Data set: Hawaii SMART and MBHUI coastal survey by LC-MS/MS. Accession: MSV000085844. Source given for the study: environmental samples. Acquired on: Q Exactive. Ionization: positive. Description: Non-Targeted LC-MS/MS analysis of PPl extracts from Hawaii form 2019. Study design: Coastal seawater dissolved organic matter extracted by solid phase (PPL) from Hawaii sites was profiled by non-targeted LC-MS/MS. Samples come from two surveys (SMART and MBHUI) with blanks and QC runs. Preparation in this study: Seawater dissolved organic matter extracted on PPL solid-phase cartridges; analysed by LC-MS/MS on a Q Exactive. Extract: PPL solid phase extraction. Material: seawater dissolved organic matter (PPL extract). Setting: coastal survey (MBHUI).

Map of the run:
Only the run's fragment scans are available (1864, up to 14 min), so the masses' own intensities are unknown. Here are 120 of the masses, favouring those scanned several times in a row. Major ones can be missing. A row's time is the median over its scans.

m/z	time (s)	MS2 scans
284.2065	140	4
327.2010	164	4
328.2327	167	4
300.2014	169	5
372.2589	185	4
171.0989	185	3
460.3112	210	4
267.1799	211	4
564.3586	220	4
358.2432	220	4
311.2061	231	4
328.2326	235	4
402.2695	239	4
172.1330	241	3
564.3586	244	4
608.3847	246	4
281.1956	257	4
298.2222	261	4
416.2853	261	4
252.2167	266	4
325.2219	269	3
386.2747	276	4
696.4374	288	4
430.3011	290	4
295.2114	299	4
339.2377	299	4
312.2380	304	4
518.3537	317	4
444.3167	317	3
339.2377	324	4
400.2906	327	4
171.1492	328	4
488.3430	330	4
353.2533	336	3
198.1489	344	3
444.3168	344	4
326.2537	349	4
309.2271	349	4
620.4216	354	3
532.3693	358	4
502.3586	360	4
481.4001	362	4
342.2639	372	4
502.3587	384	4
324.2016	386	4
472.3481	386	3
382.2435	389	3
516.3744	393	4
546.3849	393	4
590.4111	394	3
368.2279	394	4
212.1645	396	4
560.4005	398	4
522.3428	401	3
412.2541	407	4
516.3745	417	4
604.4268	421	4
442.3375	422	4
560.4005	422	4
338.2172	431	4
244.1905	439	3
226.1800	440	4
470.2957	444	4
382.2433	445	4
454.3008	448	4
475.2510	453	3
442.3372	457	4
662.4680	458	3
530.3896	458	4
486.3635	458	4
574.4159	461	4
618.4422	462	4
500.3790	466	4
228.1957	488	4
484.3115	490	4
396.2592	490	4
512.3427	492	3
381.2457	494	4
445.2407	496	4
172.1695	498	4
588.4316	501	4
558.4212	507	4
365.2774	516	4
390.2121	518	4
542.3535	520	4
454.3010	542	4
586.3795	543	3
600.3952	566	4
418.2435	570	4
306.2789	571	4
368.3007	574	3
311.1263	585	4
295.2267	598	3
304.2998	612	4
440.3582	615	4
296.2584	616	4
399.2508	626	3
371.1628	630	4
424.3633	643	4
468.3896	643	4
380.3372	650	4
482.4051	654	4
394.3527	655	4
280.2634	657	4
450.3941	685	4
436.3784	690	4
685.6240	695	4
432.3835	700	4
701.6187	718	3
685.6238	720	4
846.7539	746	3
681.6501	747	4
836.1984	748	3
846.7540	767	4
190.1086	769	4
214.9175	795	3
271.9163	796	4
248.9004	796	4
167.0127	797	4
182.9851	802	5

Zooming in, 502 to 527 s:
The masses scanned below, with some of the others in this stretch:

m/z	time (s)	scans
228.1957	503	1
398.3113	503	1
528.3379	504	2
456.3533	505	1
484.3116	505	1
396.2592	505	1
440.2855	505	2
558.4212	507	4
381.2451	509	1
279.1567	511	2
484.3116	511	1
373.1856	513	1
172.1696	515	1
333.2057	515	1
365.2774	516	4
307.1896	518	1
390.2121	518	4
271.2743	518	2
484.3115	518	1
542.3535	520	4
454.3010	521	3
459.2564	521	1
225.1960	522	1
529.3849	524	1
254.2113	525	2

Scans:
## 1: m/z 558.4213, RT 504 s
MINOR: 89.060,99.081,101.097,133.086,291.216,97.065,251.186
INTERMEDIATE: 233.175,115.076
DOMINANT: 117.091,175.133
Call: Tentatively PPG (9), CC(O)COC(C)COC(C)COC(C)COC(C)COC(C)COC(C)COC(C)COC(C)CO (C27H56O10, [M+NH4]+). Class: Organooxygen compounds.
Ranked candidates for C27H56O10 [M+NH4]+: PPG (9), CC(O)COC(C)COC(C)COC(C)COC(C)COC(C)COC(C)COC(C)COC(C)CO, p=67%; other, p=33%
Peak formulas, by exact mass: 89.060 = C4H9O2+; 99.081 = C6H11O+; 101.097 = C6H13O+; 115.076 = C6H11O2+; 117.091 = C6H13O2+; 175.133 = C9H19O3+; 233.175 = C12H25O4+

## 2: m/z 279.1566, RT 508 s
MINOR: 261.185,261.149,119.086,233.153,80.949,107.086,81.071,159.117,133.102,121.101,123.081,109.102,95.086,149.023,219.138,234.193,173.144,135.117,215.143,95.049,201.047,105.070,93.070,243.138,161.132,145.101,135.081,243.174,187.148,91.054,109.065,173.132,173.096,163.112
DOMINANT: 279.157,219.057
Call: Ion formula probably C14H24NaO4+.

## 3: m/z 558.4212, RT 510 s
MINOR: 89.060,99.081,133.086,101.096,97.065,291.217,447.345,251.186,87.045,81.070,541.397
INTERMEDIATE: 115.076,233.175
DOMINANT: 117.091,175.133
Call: Tentatively PPG (9), CC(O)COC(C)COC(C)COC(C)COC(C)COC(C)COC(C)COC(C)COC(C)CO (C27H56O10, [M+NH4]+). Class: Organooxygen compounds.
Ranked candidates for C27H56O10 [M+NH4]+: PPG (9), CC(O)COC(C)COC(C)COC(C)COC(C)COC(C)COC(C)COC(C)COC(C)CO, p=67%; other, p=33%
Peak formulas, by exact mass: 89.060 = C4H9O2+; 99.081 = C6H11O+; 115.076 = C6H11O2+; 117.091 = C6H13O2+; 175.133 = C9H19O3+; 233.175 = C12H25O4+

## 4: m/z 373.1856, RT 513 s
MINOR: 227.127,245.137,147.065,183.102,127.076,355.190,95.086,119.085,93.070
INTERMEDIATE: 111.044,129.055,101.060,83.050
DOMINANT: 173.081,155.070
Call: C18H29O8+; most likely C18H28O8 as [M+H]+. No structure assigned.
Ranked candidates for C18H28O8 [M+H]+: O=C1CCCCC(=O)OCCOC(=O)CCCCC(=O)OCCCCO1 (in silico), p=12%; O=C1CCCCC(=O)OCCCCOC(=O)CCC(=O)OCCCCO1 (in silico), p=3%; other, p=85%
Peak formulas, by exact mass: 83.050 = C5H7O+; 101.060 = C5H9O2+; 111.044 = C6H7O2+; 129.055 = C6H9O3+; 147.065 = C6H11O4+; 155.070 = C8H11O3+; 173.081 = C8H13O4+; 183.102 = C10H15O3+ (C8H14O5 lost)

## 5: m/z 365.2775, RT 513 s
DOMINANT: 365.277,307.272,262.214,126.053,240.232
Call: Composition C19H38N2NaO3+; not identified further. Class: Carboxylic acids and derivatives.
Peak formulas, by exact mass: 126.053 = C4H9NNaO2+; 240.232 = C15H30NO+ (C4H8NNaO2 lost); 262.214 = C15H29NNaO+ (C4H9NO2 lost); 365.277 = C19H38N2NaO3+ (precursor)

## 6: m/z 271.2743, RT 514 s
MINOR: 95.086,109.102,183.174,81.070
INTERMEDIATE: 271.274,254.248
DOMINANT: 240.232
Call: [M+H]+ of C16H34N2O; a weak lead is N-[3-(methylamino)propyl]dodecanamide, CCCCCCCCCCCC(=O)NCCCNC or something close to it.
Peak formulas, by exact mass: 95.086 = C7H11+; 240.232 = C15H30NO+ (CH5N lost); 254.248 = C16H32NO+ (NH3 lost); 271.274 = C16H35N2O+ (precursor)

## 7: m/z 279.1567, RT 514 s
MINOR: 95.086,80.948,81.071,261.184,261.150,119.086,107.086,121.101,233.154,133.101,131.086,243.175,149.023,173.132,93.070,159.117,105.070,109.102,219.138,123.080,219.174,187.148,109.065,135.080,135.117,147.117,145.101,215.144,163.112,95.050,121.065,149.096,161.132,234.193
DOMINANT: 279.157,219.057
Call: Ion formula probably C14H24NaO4+.

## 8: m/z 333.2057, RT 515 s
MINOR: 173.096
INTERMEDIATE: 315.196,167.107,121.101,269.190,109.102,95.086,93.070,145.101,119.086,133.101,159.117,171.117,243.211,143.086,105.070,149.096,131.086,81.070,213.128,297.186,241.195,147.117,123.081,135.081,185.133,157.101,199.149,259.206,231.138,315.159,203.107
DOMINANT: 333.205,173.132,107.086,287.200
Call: Possibly a dimer of the ion at 167.107. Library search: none. No formula scored well. Precursor loses H2O to 315.196, 2 H2O to 297.186, CH2O2 + H2O to 269.190, C2H2O3 to 259.206. Low-mass fragments fit 171.117 C13H15+, 157.101 C12H13+, 149.096 C10H13O+, 147.117 C11H15+, 145.101 C11H13+, 143.086 C11H11+, 135.081 C9H11O+, 131.086 C10H11+, 123.081 C8H11O+, 121.101 C9H13+, 119.086 C9H11+, 109.102 C8H13+, 107.086 C8H11+, 105.070 C8H9+, 95.086 C7H11+, 93.070 C7H9+, 81.070 C6H9+.

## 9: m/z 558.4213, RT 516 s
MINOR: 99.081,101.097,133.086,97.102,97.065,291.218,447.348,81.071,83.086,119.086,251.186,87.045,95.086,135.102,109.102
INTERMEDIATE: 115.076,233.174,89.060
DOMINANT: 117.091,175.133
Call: Tentatively PPG (9), CC(O)COC(C)COC(C)COC(C)COC(C)COC(C)COC(C)COC(C)COC(C)CO (C27H56O10, [M+NH4]+). Class: Organooxygen compounds.
Ranked candidates for C27H56O10 [M+NH4]+: PPG (9), CC(O)COC(C)COC(C)COC(C)COC(C)COC(C)COC(C)COC(C)COC(C)CO, p=66%; other, p=34%
Peak formulas, by exact mass: 89.060 = C4H9O2+; 97.065 = C6H9O+; 97.102 = C7H13+; 99.081 = C6H11O+; 101.097 = C6H13O+; 115.076 = C6H11O2+; 117.091 = C6H13O2+; 133.086 = C6H13O3+; 175.133 = C9H19O3+; 291.218 = C15H31O5+

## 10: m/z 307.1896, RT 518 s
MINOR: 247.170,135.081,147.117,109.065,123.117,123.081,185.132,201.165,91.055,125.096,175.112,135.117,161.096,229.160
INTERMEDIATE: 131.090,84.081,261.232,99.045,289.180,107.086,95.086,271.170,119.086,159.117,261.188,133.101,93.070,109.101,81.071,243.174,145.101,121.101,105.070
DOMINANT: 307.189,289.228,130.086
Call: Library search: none. No formula scored well. Precursor loses H2O to 289.180, 2 H2O to 271.170, C2H4O2 to 247.170, CH2O2 + H2O to 243.174. Low-mass fragments fit 161.096 C11H13O+, 159.117 C12H15+, 147.117 C11H15+, 135.117 C10H15+, 135.081 C9H11O+, 133.101 C10H13+, 130.086 C6H12NO2+, 125.096 C8H13O+, 123.117 C9H15+, 123.081 C8H11O+, 121.101 C9H13+, 119.086 C9H11+, 109.101 C8H13+, 109.065 C7H9O+, 107.086 C8H11+, 105.070 C8H9+, 99.045 C5H7O2+, 95.086 C7H11+, 93.070 C7H9+, 91.055 C7H7+, 84.081 C5H10N+, 81.071 C6H9+.

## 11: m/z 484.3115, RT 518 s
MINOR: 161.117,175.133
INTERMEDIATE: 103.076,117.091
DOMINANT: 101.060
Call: Ion formula probably C22H46NO10+.
Peak formulas, by exact mass: 101.060 = C5H9O2+; 103.076 = C5H11O2+; 117.091 = C6H13O2+

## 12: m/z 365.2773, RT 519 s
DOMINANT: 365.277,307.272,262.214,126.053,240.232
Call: Composition C19H38N2NaO3+; not identified further. Class: Carboxylic acids and derivatives.
Peak formulas, by exact mass: 126.053 = C4H9NNaO2+; 240.232 = C15H30NO+ (C4H8NNaO2 lost); 262.214 = C15H29NNaO+ (C4H9NO2 lost); 365.277 = C19H38N2NaO3+ (precursor)

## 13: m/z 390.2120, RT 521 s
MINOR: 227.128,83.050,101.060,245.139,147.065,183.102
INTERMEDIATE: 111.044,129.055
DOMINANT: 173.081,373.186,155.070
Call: Appears at about the same time as scan 4, and together they fit one molecule, C18H28O8, as [M+H]+ there and [M+NH4]+ here. That would make the ion C18H32NO8+.
Ranked candidates for C18H28O8 [M+NH4]+: O=C1CCCCC(=O)OCCOC(=O)CCCCC(=O)OCCCCO1 (in silico), p=11%; other, p=89%
Peak formulas, by exact mass: 83.050 = C5H7O+; 101.060 = C5H9O2+; 111.044 = C6H7O2+; 129.055 = C6H9O3+; 155.070 = C8H11O3+; 173.081 = C8H13O4+; 227.128 = C12H19O4+ (C6H13NO4 lost); 245.139 = C12H21O5+ (C6H11NO3 lost); 373.186 = C18H29O8+ (NH3 lost)

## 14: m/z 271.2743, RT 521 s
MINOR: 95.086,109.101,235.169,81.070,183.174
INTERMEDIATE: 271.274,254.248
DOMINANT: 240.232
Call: [M+H]+ of C16H34N2O; a weak lead is N-[3-(methylamino)propyl]dodecanamide, CCCCCCCCCCCC(=O)NCCCNC or something close to it.
Peak formulas, by exact mass: 240.232 = C15H30NO+ (CH5N lost); 254.248 = C16H32NO+ (NH3 lost); 271.274 = C16H35N2O+ (precursor)

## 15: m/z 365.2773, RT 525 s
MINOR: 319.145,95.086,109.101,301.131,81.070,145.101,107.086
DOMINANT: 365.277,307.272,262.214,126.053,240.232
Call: Composition C19H38N2NaO3+; not identified further.
Peak formulas, by exact mass: 126.053 = C4H9NNaO2+; 240.232 = C15H30NO+ (C4H8NNaO2 lost); 262.214 = C15H29NNaO+ (C4H9NO2 lost); 365.277 = C19H38N2NaO3+ (precursor)

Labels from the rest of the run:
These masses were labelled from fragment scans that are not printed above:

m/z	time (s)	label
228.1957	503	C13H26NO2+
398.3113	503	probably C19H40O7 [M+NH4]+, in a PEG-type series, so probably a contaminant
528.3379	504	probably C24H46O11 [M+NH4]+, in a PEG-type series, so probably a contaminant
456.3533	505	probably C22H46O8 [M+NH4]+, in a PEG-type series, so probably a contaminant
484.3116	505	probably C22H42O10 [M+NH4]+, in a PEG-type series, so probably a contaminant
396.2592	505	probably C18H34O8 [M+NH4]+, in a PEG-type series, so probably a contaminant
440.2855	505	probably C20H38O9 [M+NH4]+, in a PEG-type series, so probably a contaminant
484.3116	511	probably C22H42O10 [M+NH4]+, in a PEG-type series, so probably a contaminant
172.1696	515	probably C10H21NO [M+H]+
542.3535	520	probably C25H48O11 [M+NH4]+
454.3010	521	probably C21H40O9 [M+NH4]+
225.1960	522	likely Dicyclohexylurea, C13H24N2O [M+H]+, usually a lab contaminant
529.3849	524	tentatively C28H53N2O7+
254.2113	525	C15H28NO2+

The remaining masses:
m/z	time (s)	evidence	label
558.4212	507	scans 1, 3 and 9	tentatively PPG (9), C27H56O10 [M+NH4]+, usually a lab contaminant
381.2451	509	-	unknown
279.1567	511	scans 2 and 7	tentatively C14H24NaO4+
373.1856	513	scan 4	probably C18H28O8 [M+H]+
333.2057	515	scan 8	unknown
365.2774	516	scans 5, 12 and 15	C19H38N2NaO3+
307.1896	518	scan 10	unknown
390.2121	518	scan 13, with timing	probably [M+NH4]+ of the molecule that gives 373.1856 (C18H28O8)
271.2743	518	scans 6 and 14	tentatively N-[3-(methylamino)propyl]dodecanamide or an isomer, C16H34N2O [M+H]+, usually a lab contaminant
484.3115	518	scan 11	tentatively C22H46NO10+, in a PEG-type series, so probably a contaminant
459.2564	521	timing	probably [M+Na]+ of the molecule that gives 454.3010 (C21H40O9)

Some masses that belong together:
- At 513 s, 2 masses probably come from one molecule, C18H28O8: 373.1856 [M+H]+ and 390.2121 [M+NH4]+.
- At 521 s, 2 masses probably come from one molecule, C21H40O9: 454.3010 [M+NH4]+ and 459.2564 [M+Na]+.